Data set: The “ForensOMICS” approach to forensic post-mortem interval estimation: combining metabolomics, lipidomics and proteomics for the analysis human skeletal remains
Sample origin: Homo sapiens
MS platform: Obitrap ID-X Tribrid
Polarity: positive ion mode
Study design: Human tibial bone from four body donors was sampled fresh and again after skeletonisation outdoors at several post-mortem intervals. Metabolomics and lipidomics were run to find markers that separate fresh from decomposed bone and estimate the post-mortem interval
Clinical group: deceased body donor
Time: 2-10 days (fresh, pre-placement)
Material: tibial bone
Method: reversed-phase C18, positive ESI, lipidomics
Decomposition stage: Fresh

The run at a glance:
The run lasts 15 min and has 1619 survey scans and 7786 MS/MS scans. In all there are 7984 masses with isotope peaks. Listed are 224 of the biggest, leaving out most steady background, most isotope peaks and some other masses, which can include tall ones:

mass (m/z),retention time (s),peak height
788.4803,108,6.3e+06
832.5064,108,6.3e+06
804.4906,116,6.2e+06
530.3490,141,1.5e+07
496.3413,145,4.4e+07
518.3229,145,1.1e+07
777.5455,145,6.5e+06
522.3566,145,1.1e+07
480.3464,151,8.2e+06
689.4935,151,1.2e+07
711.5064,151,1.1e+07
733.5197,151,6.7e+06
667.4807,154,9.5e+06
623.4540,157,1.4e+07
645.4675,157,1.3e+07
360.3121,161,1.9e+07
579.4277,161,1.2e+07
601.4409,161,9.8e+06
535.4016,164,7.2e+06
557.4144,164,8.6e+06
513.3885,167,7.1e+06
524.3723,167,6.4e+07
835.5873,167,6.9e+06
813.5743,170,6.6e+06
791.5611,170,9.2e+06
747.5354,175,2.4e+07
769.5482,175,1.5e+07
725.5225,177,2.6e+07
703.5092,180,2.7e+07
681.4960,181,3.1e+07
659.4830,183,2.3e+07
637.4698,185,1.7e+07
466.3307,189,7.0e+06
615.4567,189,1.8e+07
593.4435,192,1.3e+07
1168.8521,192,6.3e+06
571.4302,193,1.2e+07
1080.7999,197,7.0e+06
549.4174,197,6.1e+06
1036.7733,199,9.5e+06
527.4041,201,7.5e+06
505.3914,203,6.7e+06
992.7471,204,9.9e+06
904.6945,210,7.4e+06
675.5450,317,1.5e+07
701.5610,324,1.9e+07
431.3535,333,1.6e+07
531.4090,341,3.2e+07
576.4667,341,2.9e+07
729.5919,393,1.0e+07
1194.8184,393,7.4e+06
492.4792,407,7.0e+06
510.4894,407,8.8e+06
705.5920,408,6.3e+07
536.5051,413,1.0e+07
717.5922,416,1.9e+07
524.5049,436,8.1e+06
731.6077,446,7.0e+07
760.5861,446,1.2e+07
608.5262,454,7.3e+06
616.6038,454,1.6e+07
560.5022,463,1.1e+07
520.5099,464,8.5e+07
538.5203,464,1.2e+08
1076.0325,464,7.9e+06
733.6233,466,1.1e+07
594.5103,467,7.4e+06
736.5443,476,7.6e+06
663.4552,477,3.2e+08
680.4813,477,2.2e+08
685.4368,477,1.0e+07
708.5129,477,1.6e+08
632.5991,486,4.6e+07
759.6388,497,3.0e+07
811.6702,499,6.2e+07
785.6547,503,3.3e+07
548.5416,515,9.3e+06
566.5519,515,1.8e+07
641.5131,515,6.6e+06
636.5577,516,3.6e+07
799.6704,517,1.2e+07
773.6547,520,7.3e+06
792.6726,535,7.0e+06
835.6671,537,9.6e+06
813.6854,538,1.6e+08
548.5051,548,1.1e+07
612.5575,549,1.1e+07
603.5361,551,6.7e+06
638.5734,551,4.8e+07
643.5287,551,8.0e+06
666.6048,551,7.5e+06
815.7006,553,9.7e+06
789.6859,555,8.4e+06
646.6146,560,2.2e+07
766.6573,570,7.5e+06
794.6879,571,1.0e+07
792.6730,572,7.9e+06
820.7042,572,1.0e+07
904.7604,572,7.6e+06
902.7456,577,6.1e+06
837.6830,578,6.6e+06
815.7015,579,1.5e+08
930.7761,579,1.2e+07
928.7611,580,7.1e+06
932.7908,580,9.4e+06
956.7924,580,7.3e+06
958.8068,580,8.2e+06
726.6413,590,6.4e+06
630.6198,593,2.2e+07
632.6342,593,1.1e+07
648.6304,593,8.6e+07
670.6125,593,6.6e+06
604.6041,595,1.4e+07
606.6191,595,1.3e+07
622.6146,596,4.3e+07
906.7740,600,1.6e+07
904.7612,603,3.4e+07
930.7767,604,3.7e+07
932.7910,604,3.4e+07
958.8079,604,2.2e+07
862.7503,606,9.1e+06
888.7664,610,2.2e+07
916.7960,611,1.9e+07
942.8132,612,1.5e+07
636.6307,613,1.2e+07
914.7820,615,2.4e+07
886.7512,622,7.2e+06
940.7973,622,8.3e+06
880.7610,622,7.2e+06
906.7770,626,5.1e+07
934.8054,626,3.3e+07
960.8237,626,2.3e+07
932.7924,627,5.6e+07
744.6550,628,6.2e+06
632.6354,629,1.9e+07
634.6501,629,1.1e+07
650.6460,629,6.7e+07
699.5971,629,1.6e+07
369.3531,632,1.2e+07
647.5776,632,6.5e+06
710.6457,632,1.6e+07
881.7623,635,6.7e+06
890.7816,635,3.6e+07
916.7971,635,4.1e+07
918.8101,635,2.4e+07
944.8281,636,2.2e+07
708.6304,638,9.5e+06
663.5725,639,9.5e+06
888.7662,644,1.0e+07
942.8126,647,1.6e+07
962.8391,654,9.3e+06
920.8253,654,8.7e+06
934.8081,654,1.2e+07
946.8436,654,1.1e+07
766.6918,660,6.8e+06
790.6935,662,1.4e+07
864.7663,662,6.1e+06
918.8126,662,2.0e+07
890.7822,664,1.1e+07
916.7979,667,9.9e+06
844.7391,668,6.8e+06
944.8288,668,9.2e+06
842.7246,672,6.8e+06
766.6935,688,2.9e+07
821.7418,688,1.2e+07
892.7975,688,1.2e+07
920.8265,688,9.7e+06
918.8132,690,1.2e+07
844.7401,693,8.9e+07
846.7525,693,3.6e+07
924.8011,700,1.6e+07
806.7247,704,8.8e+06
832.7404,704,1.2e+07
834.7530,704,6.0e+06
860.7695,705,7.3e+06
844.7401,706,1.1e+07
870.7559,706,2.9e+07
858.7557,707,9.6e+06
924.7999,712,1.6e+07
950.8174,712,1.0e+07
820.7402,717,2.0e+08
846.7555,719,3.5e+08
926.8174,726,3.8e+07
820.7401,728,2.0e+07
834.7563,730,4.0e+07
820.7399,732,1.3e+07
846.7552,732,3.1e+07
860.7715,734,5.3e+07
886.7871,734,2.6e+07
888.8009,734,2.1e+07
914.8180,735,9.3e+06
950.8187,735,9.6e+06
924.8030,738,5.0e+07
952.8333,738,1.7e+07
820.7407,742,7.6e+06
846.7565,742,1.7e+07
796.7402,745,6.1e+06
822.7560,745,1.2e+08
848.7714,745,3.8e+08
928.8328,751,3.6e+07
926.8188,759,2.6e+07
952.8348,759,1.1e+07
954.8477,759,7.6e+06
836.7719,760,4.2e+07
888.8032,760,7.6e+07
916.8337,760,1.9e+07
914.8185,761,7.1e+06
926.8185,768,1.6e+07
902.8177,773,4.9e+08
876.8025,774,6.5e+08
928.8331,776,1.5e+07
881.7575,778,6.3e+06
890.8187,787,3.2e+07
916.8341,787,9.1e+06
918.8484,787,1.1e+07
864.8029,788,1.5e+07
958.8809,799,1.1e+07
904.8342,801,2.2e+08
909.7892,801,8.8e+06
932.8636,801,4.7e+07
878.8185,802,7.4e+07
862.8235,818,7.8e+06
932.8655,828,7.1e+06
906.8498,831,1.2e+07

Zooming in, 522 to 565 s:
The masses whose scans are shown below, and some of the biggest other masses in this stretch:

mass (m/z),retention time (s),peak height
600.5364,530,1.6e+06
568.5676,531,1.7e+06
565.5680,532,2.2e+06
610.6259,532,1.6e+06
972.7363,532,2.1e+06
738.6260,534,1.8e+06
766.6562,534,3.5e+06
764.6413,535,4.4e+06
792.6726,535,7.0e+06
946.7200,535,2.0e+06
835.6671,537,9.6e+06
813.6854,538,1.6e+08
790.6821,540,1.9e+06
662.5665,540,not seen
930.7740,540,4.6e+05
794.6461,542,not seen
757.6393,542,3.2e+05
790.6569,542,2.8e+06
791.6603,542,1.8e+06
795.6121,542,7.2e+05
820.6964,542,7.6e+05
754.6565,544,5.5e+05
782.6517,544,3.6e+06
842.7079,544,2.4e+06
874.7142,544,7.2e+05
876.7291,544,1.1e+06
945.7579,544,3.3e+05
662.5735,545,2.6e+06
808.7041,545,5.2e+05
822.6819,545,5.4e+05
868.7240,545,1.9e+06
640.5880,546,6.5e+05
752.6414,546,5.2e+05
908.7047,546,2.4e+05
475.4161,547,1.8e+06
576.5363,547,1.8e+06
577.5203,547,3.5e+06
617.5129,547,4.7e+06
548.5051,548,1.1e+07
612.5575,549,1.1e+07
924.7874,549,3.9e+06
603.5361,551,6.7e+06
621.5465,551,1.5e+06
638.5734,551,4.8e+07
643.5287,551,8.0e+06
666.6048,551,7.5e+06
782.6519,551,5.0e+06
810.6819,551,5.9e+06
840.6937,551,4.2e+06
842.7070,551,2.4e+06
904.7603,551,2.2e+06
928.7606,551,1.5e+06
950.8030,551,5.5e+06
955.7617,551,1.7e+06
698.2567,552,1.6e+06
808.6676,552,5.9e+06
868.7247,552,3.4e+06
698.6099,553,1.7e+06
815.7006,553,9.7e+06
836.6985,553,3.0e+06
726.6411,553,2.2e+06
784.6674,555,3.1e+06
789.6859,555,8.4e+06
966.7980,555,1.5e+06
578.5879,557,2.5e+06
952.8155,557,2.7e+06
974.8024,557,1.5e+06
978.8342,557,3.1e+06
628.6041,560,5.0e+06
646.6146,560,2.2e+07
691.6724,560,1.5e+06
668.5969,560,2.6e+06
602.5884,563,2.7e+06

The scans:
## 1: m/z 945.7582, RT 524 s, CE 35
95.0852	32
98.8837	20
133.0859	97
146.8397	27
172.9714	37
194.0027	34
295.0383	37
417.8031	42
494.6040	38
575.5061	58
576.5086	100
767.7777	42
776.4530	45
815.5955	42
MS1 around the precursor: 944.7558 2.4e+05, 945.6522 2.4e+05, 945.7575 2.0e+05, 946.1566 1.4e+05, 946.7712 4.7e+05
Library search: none. No confident formula. Low-mass fragments fit 95.0852 C7H11+. The spectrum may be mixed.

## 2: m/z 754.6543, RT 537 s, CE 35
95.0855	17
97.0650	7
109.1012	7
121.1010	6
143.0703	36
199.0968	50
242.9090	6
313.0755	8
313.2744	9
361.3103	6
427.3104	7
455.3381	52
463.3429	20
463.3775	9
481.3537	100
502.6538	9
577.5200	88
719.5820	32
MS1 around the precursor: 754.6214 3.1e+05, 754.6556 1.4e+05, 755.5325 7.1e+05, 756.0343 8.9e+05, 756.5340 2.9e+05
Ion formula probably C45H88NO7+. The spectrum may be mixed.
Peaks: m/z 95.0855 C7H11+; m/z 97.0650 C6H9O+; m/z 109.1012 C8H13+; m/z 121.1010 C9H13+; m/z 143.0703 C7H11O3+; m/z 199.0968 C10H15O4+; m/z 313.2744 C19H37O3+; m/z 361.3103 C24H41O2+; m/z 455.3381 C26H47O6+; m/z 577.5200 C37H69O4+ (loss of C8H19NO3)

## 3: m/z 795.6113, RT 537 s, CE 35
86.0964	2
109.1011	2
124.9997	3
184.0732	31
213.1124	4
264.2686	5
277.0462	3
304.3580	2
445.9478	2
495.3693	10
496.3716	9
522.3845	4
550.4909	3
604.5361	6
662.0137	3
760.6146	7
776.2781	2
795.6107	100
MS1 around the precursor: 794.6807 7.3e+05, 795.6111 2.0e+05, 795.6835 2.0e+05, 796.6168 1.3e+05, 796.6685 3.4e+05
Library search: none. No confident formula. Low-mass fragments fit 109.1011 C8H13+, 86.0964 C5H12N+. The spectrum may be mixed.

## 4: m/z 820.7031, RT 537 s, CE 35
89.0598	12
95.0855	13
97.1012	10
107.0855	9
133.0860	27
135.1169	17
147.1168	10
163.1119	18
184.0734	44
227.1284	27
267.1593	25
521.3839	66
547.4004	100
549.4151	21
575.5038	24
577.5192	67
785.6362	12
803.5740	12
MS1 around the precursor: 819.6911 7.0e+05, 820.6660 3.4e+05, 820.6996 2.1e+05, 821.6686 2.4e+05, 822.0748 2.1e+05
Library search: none. No confident formula. Low-mass fragments fit 163.1119 C11H15O+, 147.1168 C11H15+, 135.1169 C10H15+, 107.0855 C8H11+, 97.1012 C7H13+, 95.0855 C7H11+, 89.0598 C4H9O2+. The spectrum may be mixed.

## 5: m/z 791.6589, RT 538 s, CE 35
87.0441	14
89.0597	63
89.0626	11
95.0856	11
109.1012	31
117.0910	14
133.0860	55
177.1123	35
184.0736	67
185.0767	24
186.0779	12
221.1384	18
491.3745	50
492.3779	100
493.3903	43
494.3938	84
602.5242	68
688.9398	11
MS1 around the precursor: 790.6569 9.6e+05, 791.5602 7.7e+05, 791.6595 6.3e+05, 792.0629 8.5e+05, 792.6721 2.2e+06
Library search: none. No confident formula. Low-mass fragments fit 117.0910 C6H13O2+, 109.1012 C8H13+, 95.0856 C7H11+, 89.0597 C4H9O2+, 87.0441 C4H7O2+. Commonly read as 89.0597 (polyethylene glycol unit), though other structures fit. The spectrum may be mixed.

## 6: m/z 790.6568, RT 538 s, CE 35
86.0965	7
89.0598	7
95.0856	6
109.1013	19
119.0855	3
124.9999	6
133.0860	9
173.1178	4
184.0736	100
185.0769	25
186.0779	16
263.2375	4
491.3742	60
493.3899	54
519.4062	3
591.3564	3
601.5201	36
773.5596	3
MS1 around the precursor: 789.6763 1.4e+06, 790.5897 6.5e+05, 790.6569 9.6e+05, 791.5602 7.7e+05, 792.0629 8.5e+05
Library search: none. No confident formula. Low-mass fragments fit 109.1013 C8H13+, 95.0856 C7H11+, 89.0598 C4H9O2+, 86.0965 C5H12N+.

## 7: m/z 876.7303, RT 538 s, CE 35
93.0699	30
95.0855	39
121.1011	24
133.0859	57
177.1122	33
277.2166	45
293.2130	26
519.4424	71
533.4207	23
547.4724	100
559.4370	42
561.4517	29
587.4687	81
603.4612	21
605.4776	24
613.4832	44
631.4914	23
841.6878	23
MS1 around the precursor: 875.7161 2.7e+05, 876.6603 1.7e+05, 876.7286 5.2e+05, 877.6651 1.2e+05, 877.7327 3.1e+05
Ion formula probably C53H98NO8+. Likely class: Glycerolipids.
Peaks: m/z 93.0699 C7H9+; m/z 95.0855 C7H11+; m/z 121.1011 C9H13+; m/z 277.2166 C18H29O2+; m/z 293.2130 C21H27N+•; m/z 519.4424 C33H59O4+; m/z 533.4207 C33H57O5+; m/z 547.4724 C35H63O4+; m/z 559.4370 C35H59O5+; m/z 561.4517 C35H61O5+; m/z 587.4687 C37H63O5+; m/z 603.4612 C37H63O6+; m/z 605.4776 C37H65O6+; m/z 631.4914 C39H67O6+

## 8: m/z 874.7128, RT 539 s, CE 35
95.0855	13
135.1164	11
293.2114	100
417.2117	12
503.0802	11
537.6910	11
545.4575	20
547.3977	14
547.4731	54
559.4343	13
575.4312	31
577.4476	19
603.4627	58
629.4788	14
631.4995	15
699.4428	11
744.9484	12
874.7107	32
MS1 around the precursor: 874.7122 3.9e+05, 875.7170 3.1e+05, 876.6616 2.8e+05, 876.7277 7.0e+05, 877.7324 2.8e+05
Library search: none. No confident formula. Low-mass fragments fit 135.1164 C10H15+, 95.0855 C7H11+.

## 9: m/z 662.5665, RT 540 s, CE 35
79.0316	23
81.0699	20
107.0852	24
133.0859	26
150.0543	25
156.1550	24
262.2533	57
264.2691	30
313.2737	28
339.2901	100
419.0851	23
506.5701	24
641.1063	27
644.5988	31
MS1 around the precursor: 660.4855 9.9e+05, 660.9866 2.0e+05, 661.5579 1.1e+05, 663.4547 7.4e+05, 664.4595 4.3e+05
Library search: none. No confident formula. Low-mass fragments fit 107.0852 C8H11+, 81.0699 C6H9+.

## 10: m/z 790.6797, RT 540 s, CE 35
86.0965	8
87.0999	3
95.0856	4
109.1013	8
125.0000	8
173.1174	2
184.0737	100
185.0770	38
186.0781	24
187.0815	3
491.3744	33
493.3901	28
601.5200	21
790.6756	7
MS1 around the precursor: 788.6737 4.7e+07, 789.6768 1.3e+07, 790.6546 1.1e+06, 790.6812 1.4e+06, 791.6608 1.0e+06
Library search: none. No confident formula. Low-mass fragments fit 109.1013 C8H13+, 86.0965 C5H12N+. The spectrum may be mixed.

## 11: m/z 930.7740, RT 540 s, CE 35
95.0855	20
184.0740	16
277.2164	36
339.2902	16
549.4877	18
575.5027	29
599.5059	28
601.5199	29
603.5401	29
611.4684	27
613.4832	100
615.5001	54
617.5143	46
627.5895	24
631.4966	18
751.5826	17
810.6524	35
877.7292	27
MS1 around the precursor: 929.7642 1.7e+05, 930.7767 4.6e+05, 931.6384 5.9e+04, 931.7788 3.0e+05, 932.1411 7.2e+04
Ion formula probably C57H104NO8+.
Peaks: m/z 95.0855 C7H11+; m/z 277.2164 C18H29O2+; m/z 339.2902 C21H39O3+; m/z 549.4877 C35H65O4+; m/z 575.5027 C37H67O4+; m/z 599.5059 C39H67O4+; m/z 601.5199 C39H69O4+; m/z 613.4832 C39H65O5+; m/z 615.5001 C39H67O5+; m/z 617.5143 C39H69O5+; m/z 877.7292 C57H97O6+ (loss of 2 H2O + NH3)

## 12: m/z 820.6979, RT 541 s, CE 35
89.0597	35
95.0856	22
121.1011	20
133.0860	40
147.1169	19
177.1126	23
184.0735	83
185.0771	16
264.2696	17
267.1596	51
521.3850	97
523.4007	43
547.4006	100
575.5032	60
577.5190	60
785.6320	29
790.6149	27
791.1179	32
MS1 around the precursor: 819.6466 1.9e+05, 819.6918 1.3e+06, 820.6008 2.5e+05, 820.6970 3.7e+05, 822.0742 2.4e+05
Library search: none. No confident formula. Low-mass fragments fit 147.1169 C11H15+, 121.1011 C9H13+, 95.0856 C7H11+, 89.0597 C4H9O2+. Commonly read as 89.0597 (polyethylene glycol unit), though other structures fit. The spectrum may be mixed.

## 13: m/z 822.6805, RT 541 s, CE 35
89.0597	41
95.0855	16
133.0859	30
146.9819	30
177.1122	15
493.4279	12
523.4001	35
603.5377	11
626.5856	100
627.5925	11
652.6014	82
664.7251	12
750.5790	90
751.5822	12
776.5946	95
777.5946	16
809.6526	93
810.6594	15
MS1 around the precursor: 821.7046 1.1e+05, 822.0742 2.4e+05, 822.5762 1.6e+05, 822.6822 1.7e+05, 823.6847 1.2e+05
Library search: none. No confident formula. Low-mass fragments fit 95.0855 C7H11+, 89.0597 C4H9O2+. Commonly read as 89.0597 (polyethylene glycol unit), though other structures fit. The spectrum may be mixed.

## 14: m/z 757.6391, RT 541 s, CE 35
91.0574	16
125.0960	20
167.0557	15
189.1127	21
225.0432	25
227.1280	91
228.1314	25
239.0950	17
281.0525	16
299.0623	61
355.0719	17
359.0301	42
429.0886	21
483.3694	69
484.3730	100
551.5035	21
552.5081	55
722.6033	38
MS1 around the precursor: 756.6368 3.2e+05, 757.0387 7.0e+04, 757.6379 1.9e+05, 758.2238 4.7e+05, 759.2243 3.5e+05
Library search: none. No confident formula. Low-mass fragments fit 125.0960 C8H13O+. The spectrum may be mixed.

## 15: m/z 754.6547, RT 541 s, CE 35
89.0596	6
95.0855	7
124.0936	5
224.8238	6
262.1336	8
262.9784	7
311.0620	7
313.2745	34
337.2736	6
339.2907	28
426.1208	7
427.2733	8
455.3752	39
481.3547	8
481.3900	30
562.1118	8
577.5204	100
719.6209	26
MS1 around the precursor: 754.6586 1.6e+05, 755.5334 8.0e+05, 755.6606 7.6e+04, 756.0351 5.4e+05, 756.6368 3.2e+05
Ion formula probably C45H88NO7+.
Peaks: m/z 95.0855 C7H11+; m/z 313.2745 C19H37O3+; m/z 337.2736 C21H37O3+; m/z 339.2907 C21H39O3+; m/z 481.3900 C29H53O5+; m/z 577.5204 C37H69O4+ (loss of C8H19NO3); m/z 719.6209 C45H83O6+ (loss of H2O + NH3)

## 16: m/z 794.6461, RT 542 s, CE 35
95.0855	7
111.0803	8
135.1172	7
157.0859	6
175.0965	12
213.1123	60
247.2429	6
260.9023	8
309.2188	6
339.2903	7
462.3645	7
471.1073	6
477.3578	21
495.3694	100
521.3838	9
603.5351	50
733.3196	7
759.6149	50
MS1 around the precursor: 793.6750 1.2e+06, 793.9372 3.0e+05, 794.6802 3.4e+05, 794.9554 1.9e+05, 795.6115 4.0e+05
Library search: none. No confident formula. Low-mass fragments fit 157.0859 C8H13O3+, 135.1172 C10H15+, 111.0803 C7H11O+, 95.0855 C7H11+.

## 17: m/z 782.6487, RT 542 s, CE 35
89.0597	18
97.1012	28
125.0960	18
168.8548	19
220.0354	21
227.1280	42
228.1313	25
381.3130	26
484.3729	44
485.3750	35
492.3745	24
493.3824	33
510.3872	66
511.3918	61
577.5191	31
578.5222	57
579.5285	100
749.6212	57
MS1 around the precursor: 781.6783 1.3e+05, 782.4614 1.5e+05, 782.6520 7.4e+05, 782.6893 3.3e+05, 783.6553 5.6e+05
Ion formula probably C46H88NO8+.

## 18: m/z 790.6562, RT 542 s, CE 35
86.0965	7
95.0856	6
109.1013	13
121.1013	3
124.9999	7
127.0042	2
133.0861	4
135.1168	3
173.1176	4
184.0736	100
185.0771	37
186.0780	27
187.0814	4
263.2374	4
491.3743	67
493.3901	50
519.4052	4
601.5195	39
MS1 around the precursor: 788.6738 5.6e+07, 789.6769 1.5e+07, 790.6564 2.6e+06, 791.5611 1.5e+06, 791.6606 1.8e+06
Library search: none. No confident formula. Low-mass fragments fit 109.1013 C8H13+, 95.0856 C7H11+, 86.0965 C5H12N+.

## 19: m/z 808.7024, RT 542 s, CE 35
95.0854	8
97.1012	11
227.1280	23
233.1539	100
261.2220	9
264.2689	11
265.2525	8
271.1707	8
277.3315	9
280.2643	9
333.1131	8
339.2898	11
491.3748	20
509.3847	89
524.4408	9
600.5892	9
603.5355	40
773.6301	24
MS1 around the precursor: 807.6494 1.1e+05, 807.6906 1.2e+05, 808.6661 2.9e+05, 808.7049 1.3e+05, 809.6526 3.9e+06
Ion formula probably C49H94NO7+. The spectrum may be mixed.
Peaks: m/z 95.0854 C7H11+; m/z 97.1012 C7H13+; m/z 227.1280 C12H19O4+; m/z 233.1539 C15H21O2+; m/z 261.2220 C18H29O+; m/z 264.2689 C18H34N+; m/z 265.2525 C18H33O+; m/z 280.2643 C18H34NO+; m/z 339.2898 C21H39O3+; m/z 509.3847 C30H53O6+; m/z 603.5355 C39H71O4+

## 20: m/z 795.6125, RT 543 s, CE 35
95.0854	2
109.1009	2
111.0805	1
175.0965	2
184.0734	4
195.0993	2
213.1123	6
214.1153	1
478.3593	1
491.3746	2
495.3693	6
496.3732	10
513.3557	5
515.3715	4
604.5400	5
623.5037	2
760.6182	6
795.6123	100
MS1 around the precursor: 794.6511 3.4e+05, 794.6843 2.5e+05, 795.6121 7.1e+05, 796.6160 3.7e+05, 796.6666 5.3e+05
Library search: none. No confident formula. Low-mass fragments fit 111.0805 C7H11O+, 109.1009 C8H13+, 95.0854 C7H11+.

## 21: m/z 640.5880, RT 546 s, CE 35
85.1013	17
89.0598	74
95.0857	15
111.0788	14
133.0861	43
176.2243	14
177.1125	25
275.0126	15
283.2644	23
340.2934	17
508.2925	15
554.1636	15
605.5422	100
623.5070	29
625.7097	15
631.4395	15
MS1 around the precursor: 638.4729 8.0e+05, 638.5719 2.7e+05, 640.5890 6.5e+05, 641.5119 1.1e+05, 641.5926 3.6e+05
Ion formula probably C39H78NO5+.

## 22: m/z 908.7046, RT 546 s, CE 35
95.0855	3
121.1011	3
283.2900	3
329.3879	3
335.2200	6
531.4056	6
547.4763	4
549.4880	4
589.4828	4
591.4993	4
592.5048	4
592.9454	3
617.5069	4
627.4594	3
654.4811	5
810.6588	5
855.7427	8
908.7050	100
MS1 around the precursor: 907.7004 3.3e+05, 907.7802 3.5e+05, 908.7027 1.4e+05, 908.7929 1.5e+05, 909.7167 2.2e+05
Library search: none. No confident formula. Low-mass fragments fit 121.1011 C9H13+, 95.0855 C7H11+. The spectrum may be mixed.

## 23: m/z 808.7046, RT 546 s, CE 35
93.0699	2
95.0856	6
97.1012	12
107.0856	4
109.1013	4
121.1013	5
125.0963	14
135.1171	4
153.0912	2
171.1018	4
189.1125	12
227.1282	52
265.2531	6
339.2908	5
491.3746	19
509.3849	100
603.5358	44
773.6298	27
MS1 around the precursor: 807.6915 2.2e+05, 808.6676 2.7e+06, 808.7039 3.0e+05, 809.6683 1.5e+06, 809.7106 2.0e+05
Ion formula probably C49H94NO7+. The spectrum may be mixed.
Peaks: m/z 95.0856 C7H11+; m/z 97.1012 C7H13+; m/z 107.0856 C8H11+; m/z 121.1013 C9H13+; m/z 125.0963 C8H13O+; m/z 135.1171 C10H15+; m/z 171.1018 C9H15O3+; m/z 189.1125 C9H17O4+; m/z 227.1282 C12H19O4+; m/z 265.2531 C18H33O+; m/z 339.2908 C21H39O3+; m/z 509.3849 C30H53O6+; m/z 603.5358 C39H71O4+

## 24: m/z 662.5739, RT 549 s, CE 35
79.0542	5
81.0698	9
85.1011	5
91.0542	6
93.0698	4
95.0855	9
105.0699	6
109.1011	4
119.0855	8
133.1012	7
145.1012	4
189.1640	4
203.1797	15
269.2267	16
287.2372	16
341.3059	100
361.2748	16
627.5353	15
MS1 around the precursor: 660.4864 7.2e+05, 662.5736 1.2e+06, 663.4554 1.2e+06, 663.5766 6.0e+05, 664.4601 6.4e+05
[M+NH4]+ of DG 18:0_20:4, C41H72O5 (rule-based lipid annotation).
Peaks: m/z 79.0542 C6H7+; m/z 81.0698 C6H9+; m/z 85.1011 C6H13+; m/z 91.0542 C7H7+; m/z 93.0698 C7H9+; m/z 95.0855 C7H11+; m/z 105.0699 C8H9+; m/z 109.1011 C8H13+; m/z 119.0855 C9H11+; m/z 145.1012 C11H13+; m/z 189.1640 C14H21+; m/z 203.1797 C15H23+; m/z 269.2267 C20H29+; m/z 287.2372 C20H31O+; m/z 341.3059 C21H41O3+; m/z 361.2748 C23H37O3+; m/z 627.5353 C41H71O4+ (loss of H2O + NH3)

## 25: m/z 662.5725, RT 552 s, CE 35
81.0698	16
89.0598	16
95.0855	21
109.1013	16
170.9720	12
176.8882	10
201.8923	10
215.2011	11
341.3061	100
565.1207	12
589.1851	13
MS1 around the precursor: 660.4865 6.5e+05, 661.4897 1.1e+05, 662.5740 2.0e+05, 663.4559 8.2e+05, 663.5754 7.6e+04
Ion C41H76NO5+, likely [M+NH4]+ of C41H72O5; structure open. Likely class: Glycerolipids.
Peaks: m/z 81.0698 C6H9+; m/z 95.0855 C7H11+; m/z 109.1013 C8H13+; m/z 215.2011 C13H27O2+; m/z 341.3061 C21H41O3+

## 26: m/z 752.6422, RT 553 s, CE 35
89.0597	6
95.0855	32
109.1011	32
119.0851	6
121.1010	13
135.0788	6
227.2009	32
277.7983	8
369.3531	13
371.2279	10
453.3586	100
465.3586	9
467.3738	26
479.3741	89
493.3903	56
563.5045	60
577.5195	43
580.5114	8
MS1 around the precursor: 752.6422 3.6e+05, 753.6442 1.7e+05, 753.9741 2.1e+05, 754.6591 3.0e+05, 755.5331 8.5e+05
The ion is C45H86NO7+. Likely class: Glycerolipids.
Peaks: m/z 95.0855 C7H11+; m/z 109.1011 C8H13+; m/z 119.0851 C9H11+; m/z 121.1010 C9H13+; m/z 227.2009 C14H27O2+; m/z 369.3531 C27H45+; m/z 453.3586 C27H49O5+; m/z 465.3586 C28H49O5+; m/z 467.3738 C28H51O5+; m/z 479.3741 C29H51O5+; m/z 493.3903 C30H53O5+; m/z 563.5045 C36H67O4+ (loss of C9H19NO3); m/z 577.5195 C37H69O4+ (loss of C8H17NO3)

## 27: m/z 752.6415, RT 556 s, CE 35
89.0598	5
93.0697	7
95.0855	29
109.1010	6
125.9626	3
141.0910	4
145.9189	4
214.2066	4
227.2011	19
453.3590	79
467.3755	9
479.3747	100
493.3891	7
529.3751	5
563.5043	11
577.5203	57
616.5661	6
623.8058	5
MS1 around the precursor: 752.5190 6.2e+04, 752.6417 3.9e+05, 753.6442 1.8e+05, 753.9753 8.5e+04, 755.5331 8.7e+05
The ion is C45H86NO7+. Likely class: Glycerolipids.
Peaks: m/z 93.0697 C7H9+; m/z 95.0855 C7H11+; m/z 109.1010 C8H13+; m/z 227.2011 C14H27O2+; m/z 453.3590 C27H49O5+; m/z 479.3747 C29H51O5+; m/z 493.3891 C30H53O5+; m/z 563.5043 C36H67O4+ (loss of C9H19NO3); m/z 577.5203 C37H69O4+ (loss of C8H17NO3); m/z 616.5661 C40H74NO3+ (loss of C5H12O4)

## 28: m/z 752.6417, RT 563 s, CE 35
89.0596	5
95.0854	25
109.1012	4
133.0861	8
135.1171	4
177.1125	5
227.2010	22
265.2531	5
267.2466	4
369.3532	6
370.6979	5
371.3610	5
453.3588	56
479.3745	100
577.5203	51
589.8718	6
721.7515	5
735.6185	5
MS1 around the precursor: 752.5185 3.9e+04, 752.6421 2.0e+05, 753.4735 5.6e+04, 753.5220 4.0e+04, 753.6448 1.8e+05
The ion is C45H86NO7+. Likely class: Glycerolipids.
Peaks: m/z 95.0854 C7H11+; m/z 109.1012 C8H13+; m/z 227.2010 C14H27O2+; m/z 265.2531 C18H33O+; m/z 369.3532 C27H45+; m/z 453.3588 C27H49O5+; m/z 479.3745 C29H51O5+; m/z 577.5203 C37H69O4+ (loss of C8H17NO3)

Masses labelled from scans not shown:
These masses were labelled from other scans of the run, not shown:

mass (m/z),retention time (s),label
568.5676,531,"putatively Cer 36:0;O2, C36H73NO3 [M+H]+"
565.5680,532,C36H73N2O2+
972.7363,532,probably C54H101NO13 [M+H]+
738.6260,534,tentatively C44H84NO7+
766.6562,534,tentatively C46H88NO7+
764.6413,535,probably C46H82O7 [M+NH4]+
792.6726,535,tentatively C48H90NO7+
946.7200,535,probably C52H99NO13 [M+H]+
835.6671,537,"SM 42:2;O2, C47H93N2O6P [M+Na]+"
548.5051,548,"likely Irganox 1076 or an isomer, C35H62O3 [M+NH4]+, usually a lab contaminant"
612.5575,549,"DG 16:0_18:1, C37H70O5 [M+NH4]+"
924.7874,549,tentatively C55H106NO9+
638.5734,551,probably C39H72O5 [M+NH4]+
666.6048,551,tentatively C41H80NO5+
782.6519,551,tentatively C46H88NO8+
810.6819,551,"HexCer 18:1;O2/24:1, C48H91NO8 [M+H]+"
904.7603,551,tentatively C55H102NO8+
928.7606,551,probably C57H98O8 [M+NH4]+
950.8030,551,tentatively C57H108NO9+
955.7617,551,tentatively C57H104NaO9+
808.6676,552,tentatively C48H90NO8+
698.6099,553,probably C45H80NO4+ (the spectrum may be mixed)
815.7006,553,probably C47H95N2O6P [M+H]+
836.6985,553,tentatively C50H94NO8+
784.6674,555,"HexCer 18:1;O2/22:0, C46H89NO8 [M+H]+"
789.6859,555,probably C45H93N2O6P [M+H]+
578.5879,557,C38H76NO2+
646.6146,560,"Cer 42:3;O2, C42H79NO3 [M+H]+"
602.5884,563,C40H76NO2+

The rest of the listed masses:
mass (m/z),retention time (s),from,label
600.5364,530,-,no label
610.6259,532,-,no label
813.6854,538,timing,probably [M+H]+ of the molecule that gives 835.6671 (SM 42:2;O2)
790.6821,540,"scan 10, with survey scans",probably an isotope peak of 787.6701
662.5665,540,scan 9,no label
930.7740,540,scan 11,tentatively C57H104NO8+
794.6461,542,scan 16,no label
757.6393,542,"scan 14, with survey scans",probably an isotope peak of 756.6359
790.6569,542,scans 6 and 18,no label
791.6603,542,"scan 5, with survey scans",probably an isotope peak of 790.6569
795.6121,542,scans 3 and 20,no label
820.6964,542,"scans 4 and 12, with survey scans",probably an isotope peak of 818.6880
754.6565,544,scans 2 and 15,tentatively C45H88NO7+ (the spectrum may be mixed)
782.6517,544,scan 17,tentatively C46H88NO8+
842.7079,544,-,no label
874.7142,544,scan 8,no label
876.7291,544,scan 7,tentatively C53H98NO8+
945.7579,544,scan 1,no label
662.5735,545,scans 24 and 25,"DG 18:0_20:4, C41H72O5 [M+NH4]+"
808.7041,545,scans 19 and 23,tentatively C49H94NO7+ (the spectrum may be mixed)
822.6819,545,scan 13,no label
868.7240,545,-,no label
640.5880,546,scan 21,tentatively C39H78NO5+
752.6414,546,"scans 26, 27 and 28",C45H86NO7+
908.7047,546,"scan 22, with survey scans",probably an isotope peak of 907.7007
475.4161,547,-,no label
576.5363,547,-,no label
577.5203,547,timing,probably [M+H-H2O]+ of the molecule that gives 612.5575 (DG 16:0_18:1)
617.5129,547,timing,probably [M+Na]+ of the molecule that gives 612.5575 (DG 16:0_18:1)
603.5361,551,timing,probably [M+H-H2O]+ of the molecule that gives 638.5734 (C39H72O5)
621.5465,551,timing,probably [M+H]+ of the molecule that gives 638.5734 (C39H72O5)
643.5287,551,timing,probably [M+Na]+ of the molecule that gives 638.5734 (C39H72O5)
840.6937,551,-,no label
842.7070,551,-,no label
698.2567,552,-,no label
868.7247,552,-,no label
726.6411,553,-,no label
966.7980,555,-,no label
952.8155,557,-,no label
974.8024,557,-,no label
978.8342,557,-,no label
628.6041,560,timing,probably [M+H-H2O]+ of the molecule that gives 646.6146 (Cer 42:3;O2)
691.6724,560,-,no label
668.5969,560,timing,probably [M+Na]+ of the molecule that gives 646.6146 (Cer 42:3;O2)

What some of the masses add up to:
- At 537 s, 2 masses probably come from one molecule, SM 42:2;O2 (C47H93N2O6P): 835.6671 [M+Na]+ and 813.6854 [M+H]+.
- At 549 s, 3 masses probably come from one molecule, DG 16:0_18:1 (C37H70O5): 612.5575 [M+NH4]+, 617.5129 [M+Na]+ and 577.5203 [M+H-H2O]+.
- At 551 s, 4 masses probably come from one molecule, C39H72O5: 638.5734 [M+NH4]+, 621.5465 [M+H]+, 643.5287 [M+Na]+ and 603.5361 [M+H-H2O]+.
- At 560 s, 3 masses probably come from one molecule, Cer 42:3;O2 (C42H79NO3): 646.6146 [M+H]+, 668.5969 [M+Na]+ and 628.6041 [M+H-H2O]+.